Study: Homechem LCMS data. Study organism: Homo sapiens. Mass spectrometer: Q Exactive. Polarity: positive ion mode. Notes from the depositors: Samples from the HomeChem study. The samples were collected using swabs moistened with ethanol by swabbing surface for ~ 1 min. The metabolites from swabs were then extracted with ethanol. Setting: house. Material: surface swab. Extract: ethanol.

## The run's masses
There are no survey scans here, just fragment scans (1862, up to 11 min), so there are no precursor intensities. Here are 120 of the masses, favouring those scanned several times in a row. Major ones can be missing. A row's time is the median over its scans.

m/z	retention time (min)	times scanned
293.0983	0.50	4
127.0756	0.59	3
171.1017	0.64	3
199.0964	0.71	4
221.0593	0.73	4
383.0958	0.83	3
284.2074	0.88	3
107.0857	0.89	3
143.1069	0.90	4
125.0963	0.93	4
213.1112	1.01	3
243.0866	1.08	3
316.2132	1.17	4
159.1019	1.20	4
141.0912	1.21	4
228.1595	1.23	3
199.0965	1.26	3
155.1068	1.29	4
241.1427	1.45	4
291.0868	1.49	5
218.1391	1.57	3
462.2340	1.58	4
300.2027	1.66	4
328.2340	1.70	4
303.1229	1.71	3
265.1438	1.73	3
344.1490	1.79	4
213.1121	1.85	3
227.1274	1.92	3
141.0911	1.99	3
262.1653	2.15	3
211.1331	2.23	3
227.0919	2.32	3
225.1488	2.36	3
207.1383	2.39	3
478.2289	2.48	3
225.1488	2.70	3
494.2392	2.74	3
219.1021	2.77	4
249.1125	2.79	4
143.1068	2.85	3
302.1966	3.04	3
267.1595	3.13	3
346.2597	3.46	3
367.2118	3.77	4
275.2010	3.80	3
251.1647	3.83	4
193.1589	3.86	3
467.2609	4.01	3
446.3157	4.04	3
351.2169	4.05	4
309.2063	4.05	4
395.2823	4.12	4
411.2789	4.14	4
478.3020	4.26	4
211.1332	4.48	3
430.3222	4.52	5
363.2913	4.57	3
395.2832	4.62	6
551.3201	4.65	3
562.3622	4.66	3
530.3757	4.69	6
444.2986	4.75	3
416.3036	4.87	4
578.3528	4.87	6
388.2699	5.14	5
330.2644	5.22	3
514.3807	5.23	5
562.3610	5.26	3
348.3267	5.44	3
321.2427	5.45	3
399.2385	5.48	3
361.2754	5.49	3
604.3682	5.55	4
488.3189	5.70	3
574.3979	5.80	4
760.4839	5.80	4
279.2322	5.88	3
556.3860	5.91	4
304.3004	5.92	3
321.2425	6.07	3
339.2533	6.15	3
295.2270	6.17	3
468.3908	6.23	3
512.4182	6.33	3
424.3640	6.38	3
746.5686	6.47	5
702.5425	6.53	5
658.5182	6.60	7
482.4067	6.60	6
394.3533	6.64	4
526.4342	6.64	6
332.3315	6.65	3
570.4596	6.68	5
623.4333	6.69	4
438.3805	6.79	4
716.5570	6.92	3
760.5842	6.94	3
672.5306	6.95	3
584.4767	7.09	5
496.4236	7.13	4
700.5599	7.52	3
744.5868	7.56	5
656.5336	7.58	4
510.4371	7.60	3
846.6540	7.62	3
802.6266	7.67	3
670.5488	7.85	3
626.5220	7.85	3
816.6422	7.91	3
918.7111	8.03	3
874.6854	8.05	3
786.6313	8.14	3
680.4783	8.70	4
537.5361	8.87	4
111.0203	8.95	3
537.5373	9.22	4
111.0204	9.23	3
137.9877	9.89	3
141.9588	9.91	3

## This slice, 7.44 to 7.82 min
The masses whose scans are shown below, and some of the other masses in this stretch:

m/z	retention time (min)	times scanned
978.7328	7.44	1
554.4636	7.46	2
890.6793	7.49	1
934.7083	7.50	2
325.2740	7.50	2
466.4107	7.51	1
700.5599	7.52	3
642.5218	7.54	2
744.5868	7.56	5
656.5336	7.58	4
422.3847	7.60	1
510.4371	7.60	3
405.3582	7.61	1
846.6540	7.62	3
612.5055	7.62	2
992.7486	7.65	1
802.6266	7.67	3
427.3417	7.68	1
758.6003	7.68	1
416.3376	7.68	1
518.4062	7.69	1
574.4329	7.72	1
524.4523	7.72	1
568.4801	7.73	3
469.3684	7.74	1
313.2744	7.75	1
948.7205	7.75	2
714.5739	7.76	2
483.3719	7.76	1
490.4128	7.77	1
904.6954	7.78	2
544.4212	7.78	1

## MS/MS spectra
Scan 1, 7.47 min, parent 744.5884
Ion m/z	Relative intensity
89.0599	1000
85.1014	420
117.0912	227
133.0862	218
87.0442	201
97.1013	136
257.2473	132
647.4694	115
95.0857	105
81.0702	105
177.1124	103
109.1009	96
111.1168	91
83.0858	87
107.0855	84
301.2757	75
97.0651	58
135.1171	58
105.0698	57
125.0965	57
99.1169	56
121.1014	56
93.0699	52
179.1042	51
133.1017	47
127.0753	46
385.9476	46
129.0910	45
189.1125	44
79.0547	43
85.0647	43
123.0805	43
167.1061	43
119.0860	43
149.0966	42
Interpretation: [M+NH4]+ of C38H78O12; a weak lead is CCCCCCCCCCCCCCCCOCCOCCOCCOCCOCCOCCOCCOCCOCCOCCOCCO or something close to it. Likely class: Organooxygen compounds.
Peaks:
  m/z 79.0547 C6H7+
  m/z 81.0702 C6H9+
  m/z 83.0858 C6H11+
  m/z 85.0647 C5H9O+
  m/z 85.1014 C6H13+
  m/z 87.0442 C4H7O2+
  m/z 89.0599 C4H9O2+
  m/z 93.0699 C7H9+
  m/z 95.0857 C7H11+
  m/z 97.0651 C6H9O+
  m/z 97.1013 C7H13+
  m/z 99.1169 C7H15+
  m/z 105.0698 C8H9+
  m/z 107.0855 C8H11+
  m/z 109.1009 C8H13+
  m/z 111.1168 C8H15+
  m/z 117.0912 C6H13O2+
  m/z 119.0860 C9H11+
  m/z 127.0753 C7H11O2+
  m/z 129.0910 C7H13O2+
  m/z 133.0862 C6H13O3+
  m/z 133.1017 C10H13+
  m/z 135.1171 C10H15+
  m/z 149.0966 C10H13O+
  m/z 167.1061 C10H15O2+
  m/z 177.1124 C8H17O4+
  m/z 189.1125 C9H17O4+
  m/z 257.2473 C16H33O2+

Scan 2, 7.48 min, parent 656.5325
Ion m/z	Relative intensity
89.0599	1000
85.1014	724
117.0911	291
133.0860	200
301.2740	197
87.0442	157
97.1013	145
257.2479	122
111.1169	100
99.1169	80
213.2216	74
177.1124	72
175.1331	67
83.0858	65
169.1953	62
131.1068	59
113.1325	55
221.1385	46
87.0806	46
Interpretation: [M+NH4]+ of C34H70O10; a weak lead is CCCCCCCCCCCCCCCCOCCOCCOCCOCCOCCOCCOCCOCCOCCO or something close to it. Likely class: Organooxygen compounds.
Peaks:
  m/z 83.0858 C6H11+
  m/z 85.1014 C6H13+
  m/z 87.0442 C4H7O2+
  m/z 87.0806 C5H11O+
  m/z 97.1013 C7H13+
  m/z 99.1169 C7H15+
  m/z 111.1169 C8H15+
  m/z 113.1325 C8H17+
  m/z 117.0911 C6H13O2+
  m/z 131.1068 C7H15O2+
  m/z 169.1953 C12H25+
  m/z 175.1331 C9H19O3+
  m/z 213.2216 C14H29O+
  m/z 257.2479 C16H33O2+
  m/z 301.2740 C18H37O3+

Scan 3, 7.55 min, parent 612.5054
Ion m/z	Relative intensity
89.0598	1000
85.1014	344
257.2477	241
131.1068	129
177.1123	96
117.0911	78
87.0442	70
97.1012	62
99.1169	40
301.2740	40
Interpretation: [M+NH4]+ of C32H66O9; a weak lead is CCCCCCCCCCCCCCCCOCCOCCOCCOCCOCCOCCOCCOCCO or something close to it. Likely class: Organooxygen compounds.
Peaks:
  m/z 85.1014 C6H13+
  m/z 87.0442 C4H7O2+
  m/z 97.1012 C7H13+
  m/z 99.1169 C7H15+
  m/z 117.0911 C6H13O2+
  m/z 131.1068 C7H15O2+
  m/z 257.2477 C16H33O2+
  m/z 301.2740 C18H37O3+

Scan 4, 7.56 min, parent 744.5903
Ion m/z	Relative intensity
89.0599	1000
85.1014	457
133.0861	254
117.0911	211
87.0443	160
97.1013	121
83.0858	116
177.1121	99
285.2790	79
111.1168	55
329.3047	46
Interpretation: Small ions: 133.0861 C6H13O3+, 117.0911 C6H13O2+, 111.1168 C8H15+, 97.1013 C7H13+, 89.0599 C4H9O2+, 87.0443 C4H7O2+, 85.1014 C6H13+, 83.0858 C6H11+.

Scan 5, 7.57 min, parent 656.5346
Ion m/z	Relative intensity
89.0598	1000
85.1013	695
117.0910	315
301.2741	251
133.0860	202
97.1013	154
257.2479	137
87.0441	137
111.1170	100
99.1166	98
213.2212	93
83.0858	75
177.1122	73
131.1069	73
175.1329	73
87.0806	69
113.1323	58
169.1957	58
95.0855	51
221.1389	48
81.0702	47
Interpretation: [M+NH4]+ of C34H70O10; a weak lead is CCCCCCCCCCCCCCCCOCCOCCOCCOCCOCCOCCOCCOCCOCCO or something close to it. Likely class: Organooxygen compounds.
Peaks:
  m/z 81.0702 C6H9+
  m/z 83.0858 C6H11+
  m/z 85.1013 C6H13+
  m/z 87.0441 C4H7O2+
  m/z 87.0806 C5H11O+
  m/z 95.0855 C7H11+
  m/z 97.1013 C7H13+
  m/z 99.1166 C7H15+
  m/z 111.1170 C8H15+
  m/z 113.1323 C8H17+
  m/z 117.0910 C6H13O2+
  m/z 131.1069 C7H15O2+
  m/z 169.1957 C12H25+
  m/z 175.1329 C9H19O3+
  m/z 213.2212 C14H29O+
  m/z 257.2479 C16H33O2+
  m/z 301.2741 C18H37O3+

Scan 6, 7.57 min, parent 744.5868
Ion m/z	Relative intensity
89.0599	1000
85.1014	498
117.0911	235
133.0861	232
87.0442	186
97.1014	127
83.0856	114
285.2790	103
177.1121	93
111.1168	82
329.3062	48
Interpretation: [M+NH4]+ of C38H78O12; a weak lead is CCCCCCCCCCCCCCCCOCCOCCOCCOCCOCCOCCOCCOCCOCCOCCOCCO or something close to it. Likely class: Organooxygen compounds.
Peaks:
  m/z 83.0856 C6H11+
  m/z 85.1014 C6H13+
  m/z 87.0442 C4H7O2+
  m/z 89.0599 C4H9O2+
  m/z 97.1014 C7H13+
  m/z 111.1168 C8H15+
  m/z 117.0911 C6H13O2+
  m/z 133.0861 C6H13O3+
  m/z 177.1121 C8H17O4+
  m/z 285.2790 C18H37O2+
  m/z 329.3062 C20H41O3+

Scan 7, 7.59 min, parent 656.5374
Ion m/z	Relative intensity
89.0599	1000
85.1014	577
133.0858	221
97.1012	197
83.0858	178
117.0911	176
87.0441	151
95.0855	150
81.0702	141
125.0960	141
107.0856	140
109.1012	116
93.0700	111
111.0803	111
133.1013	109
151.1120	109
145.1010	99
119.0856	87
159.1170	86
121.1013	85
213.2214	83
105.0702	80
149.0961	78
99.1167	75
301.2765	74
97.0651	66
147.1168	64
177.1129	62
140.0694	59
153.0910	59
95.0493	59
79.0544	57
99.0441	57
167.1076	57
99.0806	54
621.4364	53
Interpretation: Small ions: 167.1076 C10H15O2+, 159.1170 C12H15+, 151.1120 C10H15O+, 149.0961 C10H13O+, 147.1168 C11H15+, 145.1010 C11H13+, 133.1013 C10H13+, 119.0856 C9H11+, 117.0911 C6H13O2+, 109.1012 C8H13+, 107.0856 C8H11+, 105.0702 C8H9+, 99.1167 C7H15+, 99.0806 C6H11O+, 99.0441 C5H7O2+, 97.1012 C7H13+, 97.0651 C6H9O+, 95.0855 C7H11+, 95.0493 C6H7O+, 93.0700 C7H9+, 89.0599 C4H9O2+, 87.0441 C4H7O2+, 85.1014 C6H13+, 83.0858 C6H11+, 81.0702 C6H9+, 79.0544 C6H7+.

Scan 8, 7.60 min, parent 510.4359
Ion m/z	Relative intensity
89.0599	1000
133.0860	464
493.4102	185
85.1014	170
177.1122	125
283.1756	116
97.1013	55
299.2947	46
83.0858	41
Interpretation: [M+NH4]+ of C27H56O7; a weak lead is CCCCCCCCCCCCCCCOCCOCCOCCOCCOCCOCCO or something close to it. Likely class: Organooxygen compounds.
Peaks:
  m/z 83.0858 C6H11+
  m/z 85.1014 C6H13+
  m/z 97.1013 C7H13+
  m/z 283.1756 C12H27O7+
  m/z 493.4102 C27H57O7+ loss of NH3

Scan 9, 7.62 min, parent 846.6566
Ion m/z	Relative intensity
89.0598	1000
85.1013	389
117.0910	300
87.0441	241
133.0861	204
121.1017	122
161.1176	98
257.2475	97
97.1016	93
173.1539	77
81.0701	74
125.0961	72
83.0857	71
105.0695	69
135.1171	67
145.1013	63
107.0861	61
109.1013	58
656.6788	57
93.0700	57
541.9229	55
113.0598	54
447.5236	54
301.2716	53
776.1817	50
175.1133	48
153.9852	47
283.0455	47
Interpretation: C43H92NO14+; most likely C43H88O14 as [M+NH4]+. No structure assigned. Likely class: Organooxygen compounds. A better scan would help confirm this.
Peaks:
  m/z 81.0701 C6H9+
  m/z 83.0857 C6H11+
  m/z 85.1013 C6H13+
  m/z 87.0441 C4H7O2+
  m/z 89.0598 C4H9O2+
  m/z 93.0700 C7H9+
  m/z 97.1016 C7H13+
  m/z 105.0695 C8H9+
  m/z 107.0861 C8H11+
  m/z 109.1013 C8H13+
  m/z 113.0598 C6H9O2+
  m/z 117.0910 C6H13O2+
  m/z 133.0861 C6H13O3+
  m/z 135.1171 C10H15+
  m/z 145.1013 C11H13+
  m/z 161.1176 C8H17O3+
  m/z 173.1539 C10H21O2+
  m/z 257.2475 C16H33O2+

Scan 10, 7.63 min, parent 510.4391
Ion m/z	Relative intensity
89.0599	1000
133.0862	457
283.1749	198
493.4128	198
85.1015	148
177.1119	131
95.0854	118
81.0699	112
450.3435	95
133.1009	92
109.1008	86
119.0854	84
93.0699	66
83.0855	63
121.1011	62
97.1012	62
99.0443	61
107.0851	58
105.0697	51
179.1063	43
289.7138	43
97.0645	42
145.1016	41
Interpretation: [M+NH4]+ of C27H56O7; a weak lead is CCCCCCCCCCCCCCCOCCOCCOCCOCCOCCOCCO or something close to it. Likely class: Organooxygen compounds.
Peaks:
  m/z 81.0699 C6H9+
  m/z 83.0855 C6H11+
  m/z 85.1015 C6H13+
  m/z 93.0699 C7H9+
  m/z 95.0854 C7H11+
  m/z 97.0645 C6H9O+
  m/z 97.1012 C7H13+
  m/z 99.0443 C5H7O2+
  m/z 105.0697 C8H9+
  m/z 107.0851 C8H11+
  m/z 109.1008 C8H13+
  m/z 119.0854 C9H11+
  m/z 133.1009 C10H13+
  m/z 145.1016 C11H13+
  m/z 179.1063 C11H15O2+
  m/z 283.1749 C12H27O7+
  m/z 493.4128 C27H57O7+ loss of NH3

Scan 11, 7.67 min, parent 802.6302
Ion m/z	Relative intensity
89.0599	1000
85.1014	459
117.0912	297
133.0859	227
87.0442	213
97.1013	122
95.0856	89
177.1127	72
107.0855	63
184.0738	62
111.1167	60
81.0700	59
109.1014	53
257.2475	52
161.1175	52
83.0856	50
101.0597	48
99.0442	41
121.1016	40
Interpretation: C41H88NO13+; most likely C41H84O13 as [M+NH4]+. No structure assigned. A better scan would help confirm this.
Structure candidates for C41H84O13 [M+NH4]+, most likely first:
  CCCCCCCCCCOCC(C)OCC(C)OCC(C)OCC(C)OCC(C)OCC(C)OCC(C)OCCOCCOCCOCCOCCO (in silico): 13%
  other: 87%
Peaks:
  m/z 81.0700 C6H9+
  m/z 83.0856 C6H11+
  m/z 85.1014 C6H13+
  m/z 87.0442 C4H7O2+
  m/z 89.0599 C4H9O2+
  m/z 95.0856 C7H11+
  m/z 97.1013 C7H13+
  m/z 99.0442 C5H7O2+
  m/z 101.0597 C5H9O2+
  m/z 107.0855 C8H11+
  m/z 109.1014 C8H13+
  m/z 111.1167 C8H15+
  m/z 117.0912 C6H13O2+
  m/z 133.0859 C6H13O3+
  m/z 161.1175 C8H17O3+
  m/z 177.1127 C8H17O4+
  m/z 257.2475 C16H33O2+

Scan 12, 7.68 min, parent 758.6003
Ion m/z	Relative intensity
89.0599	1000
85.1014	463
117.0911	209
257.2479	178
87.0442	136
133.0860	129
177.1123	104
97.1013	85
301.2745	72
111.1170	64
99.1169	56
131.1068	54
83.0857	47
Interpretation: [M+NH4]+ of C39H80O12; a weak lead is CCCCCCCCCCCCCCCCCOCCOCCOCCOCCOCCOCCOCCOCCOCCOCCOCCO or something close to it. Likely class: Organooxygen compounds.
Peaks:
  m/z 83.0857 C6H11+
  m/z 85.1014 C6H13+
  m/z 87.0442 C4H7O2+
  m/z 89.0599 C4H9O2+
  m/z 97.1013 C7H13+
  m/z 99.1169 C7H15+
  m/z 111.1170 C8H15+
  m/z 117.0911 C6H13O2+
  m/z 131.1068 C7H15O2+
  m/z 133.0860 C6H13O3+
  m/z 177.1123 C8H17O4+
  m/z 257.2479 C16H33O2+
  m/z 301.2745 C18H37O3+

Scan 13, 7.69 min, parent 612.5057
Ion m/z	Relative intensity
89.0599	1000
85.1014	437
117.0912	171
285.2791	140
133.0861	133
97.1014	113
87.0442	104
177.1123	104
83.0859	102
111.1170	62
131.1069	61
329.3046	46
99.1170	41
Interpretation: C32H70NO9+; most likely C32H66O9 as [M+NH4]+. No structure assigned.
Structure candidates for C32H66O9 [M+NH4]+, most likely first:
  CCCCCCCCCCCCCCOCCOCCOCCOCCOCCOCCOCCOCCOCC (in silico): 9%
  CCCCCCCCCCCCCCCCOCCOCCOCCOCCOCCOCCOCCOCCO: 7%
  CCCCCCCCCCCCCCOCC(C)OCC(C)OCCOCCOCCOCCOCCOCCO: 6%
  other: 78%
Peaks:
  m/z 83.0859 C6H11+
  m/z 85.1014 C6H13+
  m/z 87.0442 C4H7O2+
  m/z 97.1014 C7H13+
  m/z 99.1170 C7H15+
  m/z 111.1170 C8H15+
  m/z 117.0912 C6H13O2+
  m/z 131.1069 C7H15O2+
  m/z 285.2791 C18H37O2+
  m/z 329.3046 C20H41O3+

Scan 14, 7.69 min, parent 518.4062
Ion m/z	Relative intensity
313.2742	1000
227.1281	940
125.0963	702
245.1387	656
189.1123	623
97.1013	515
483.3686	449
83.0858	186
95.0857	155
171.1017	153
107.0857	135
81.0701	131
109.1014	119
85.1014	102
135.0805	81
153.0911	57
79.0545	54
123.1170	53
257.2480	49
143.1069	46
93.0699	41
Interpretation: Best ion formula, uncertain: C28H56NO7+.
Peaks:
  m/z 79.0545 C6H7+
  m/z 81.0701 C6H9+
  m/z 83.0858 C6H11+
  m/z 85.1014 C6H13+
  m/z 93.0699 C7H9+
  m/z 95.0857 C7H11+
  m/z 97.1013 C7H13+
  m/z 107.0857 C8H11+
  m/z 109.1014 C8H13+
  m/z 123.1170 C9H15+
  m/z 143.1069 C8H15O2+
  m/z 153.0911 C9H13O2+
  m/z 171.1017 C9H15O3+
  m/z 189.1123 C9H17O4+
  m/z 227.1281 C12H19O4+
  m/z 245.1387 C12H21O5+
  m/z 257.2480 C16H33O2+
  m/z 313.2742 C19H37O3+
  m/z 483.3686 C28H51O6+ loss of H2O + NH3

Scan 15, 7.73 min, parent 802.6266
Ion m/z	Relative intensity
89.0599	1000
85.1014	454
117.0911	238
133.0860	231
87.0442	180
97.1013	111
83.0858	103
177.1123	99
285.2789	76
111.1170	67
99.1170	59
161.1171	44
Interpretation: [M+NH4]+ of C41H84O13; a weak lead is CCCCCCCCCCCCCCCCCOCCOCCOCCOCCOCCOCCOCCOCCOCCOCCOCCOCCO or something close to it. Likely class: Organooxygen compounds.
Peaks:
  m/z 83.0858 C6H11+
  m/z 85.1014 C6H13+
  m/z 87.0442 C4H7O2+
  m/z 89.0599 C4H9O2+
  m/z 97.1013 C7H13+
  m/z 99.1170 C7H15+
  m/z 111.1170 C8H15+
  m/z 117.0911 C6H13O2+
  m/z 133.0860 C6H13O3+
  m/z 161.1171 C8H17O3+
  m/z 177.1123 C8H17O4+
  m/z 285.2789 C18H37O2+

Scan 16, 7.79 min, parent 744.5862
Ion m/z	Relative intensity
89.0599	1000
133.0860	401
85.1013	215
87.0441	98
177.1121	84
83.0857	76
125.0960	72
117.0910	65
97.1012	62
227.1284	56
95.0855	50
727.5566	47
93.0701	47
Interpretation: [M+NH4]+ of C38H78O12; a weak lead is CCCCCCCCCCCCCCCCOCCOCCOCCOCCOCCOCCOCCOCCOCCOCCOCCO or something close to it. Likely class: Organooxygen compounds.
Peaks:
  m/z 83.0857 C6H11+
  m/z 85.1013 C6H13+
  m/z 87.0441 C4H7O2+
  m/z 89.0599 C4H9O2+
  m/z 93.0701 C7H9+
  m/z 95.0855 C7H11+
  m/z 97.1012 C7H13+
  m/z 117.0910 C6H13O2+
  m/z 133.0860 C6H13O3+
  m/z 177.1121 C8H17O4+
  m/z 227.1284 C12H19O4+
  m/z 727.5566 C38H79O12+ loss of NH3

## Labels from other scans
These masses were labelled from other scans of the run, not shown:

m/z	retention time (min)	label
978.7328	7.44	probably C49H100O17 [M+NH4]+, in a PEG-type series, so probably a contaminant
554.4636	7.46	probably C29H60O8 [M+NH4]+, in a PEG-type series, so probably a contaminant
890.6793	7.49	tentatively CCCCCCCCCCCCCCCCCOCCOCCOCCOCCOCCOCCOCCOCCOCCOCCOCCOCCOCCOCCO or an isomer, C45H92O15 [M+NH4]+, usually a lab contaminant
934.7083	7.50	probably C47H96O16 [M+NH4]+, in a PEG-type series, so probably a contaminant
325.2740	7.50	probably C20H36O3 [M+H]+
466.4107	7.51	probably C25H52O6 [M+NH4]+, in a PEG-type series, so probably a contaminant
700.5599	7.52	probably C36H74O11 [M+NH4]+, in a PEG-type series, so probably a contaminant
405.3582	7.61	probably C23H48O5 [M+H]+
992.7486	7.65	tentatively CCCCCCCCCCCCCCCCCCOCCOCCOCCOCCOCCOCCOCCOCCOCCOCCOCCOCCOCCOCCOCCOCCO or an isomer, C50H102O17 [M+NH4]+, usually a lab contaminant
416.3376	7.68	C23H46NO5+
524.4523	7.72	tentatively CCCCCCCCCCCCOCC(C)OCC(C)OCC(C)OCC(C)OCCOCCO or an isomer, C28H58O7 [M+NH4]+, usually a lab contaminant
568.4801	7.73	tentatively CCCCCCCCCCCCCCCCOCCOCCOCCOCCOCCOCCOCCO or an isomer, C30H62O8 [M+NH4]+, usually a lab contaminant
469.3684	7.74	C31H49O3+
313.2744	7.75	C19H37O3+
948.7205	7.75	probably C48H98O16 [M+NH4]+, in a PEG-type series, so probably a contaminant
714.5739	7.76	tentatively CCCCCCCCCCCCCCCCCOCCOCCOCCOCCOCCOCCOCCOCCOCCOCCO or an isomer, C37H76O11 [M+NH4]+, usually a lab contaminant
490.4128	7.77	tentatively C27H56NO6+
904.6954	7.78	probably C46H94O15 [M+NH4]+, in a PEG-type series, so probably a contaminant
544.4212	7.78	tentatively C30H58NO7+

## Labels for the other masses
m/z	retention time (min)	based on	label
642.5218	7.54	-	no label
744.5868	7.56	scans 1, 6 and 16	tentatively CCCCCCCCCCCCCCCCOCCOCCOCCOCCOCCOCCOCCOCCOCCOCCOCCO or an isomer, C38H78O12 [M+NH4]+, usually a lab contaminant
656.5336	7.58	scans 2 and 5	tentatively CCCCCCCCCCCCCCCCOCCOCCOCCOCCOCCOCCOCCOCCOCCO or an isomer, C34H70O10 [M+NH4]+, usually a lab contaminant
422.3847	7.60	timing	probably [M+NH4]+ of the molecule that gives 405.3582 (C23H48O5)
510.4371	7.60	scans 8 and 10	tentatively CCCCCCCCCCCCCCCOCCOCCOCCOCCOCCOCCO or an isomer, C27H56O7 [M+NH4]+, usually a lab contaminant
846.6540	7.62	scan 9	probably C43H88O14 [M+NH4]+, in a PEG-type series, so probably a contaminant
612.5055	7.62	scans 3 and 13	tentatively CCCCCCCCCCCCCCCCOCCOCCOCCOCCOCCOCCOCCOCCO or an isomer, C32H66O9 [M+NH4]+, usually a lab contaminant
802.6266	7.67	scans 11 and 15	tentatively CCCCCCCCCCCCCCCCCOCCOCCOCCOCCOCCOCCOCCOCCOCCOCCOCCOCCO or an isomer, C41H84O13 [M+NH4]+, usually a lab contaminant
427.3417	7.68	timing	probably [M+Na]+ of the molecule that gives 405.3582 (C23H48O5)
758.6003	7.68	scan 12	tentatively CCCCCCCCCCCCCCCCCOCCOCCOCCOCCOCCOCCOCCOCCOCCOCCOCCO or an isomer, C39H80O12 [M+NH4]+, usually a lab contaminant
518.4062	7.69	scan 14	tentatively C28H56NO7+
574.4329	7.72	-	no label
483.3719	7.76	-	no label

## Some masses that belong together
- At 7.61 min, 3 masses probably come from one molecule, C23H48O5: 405.3582 [M+H]+, 427.3417 [M+Na]+ and 422.3847 [M+NH4]+.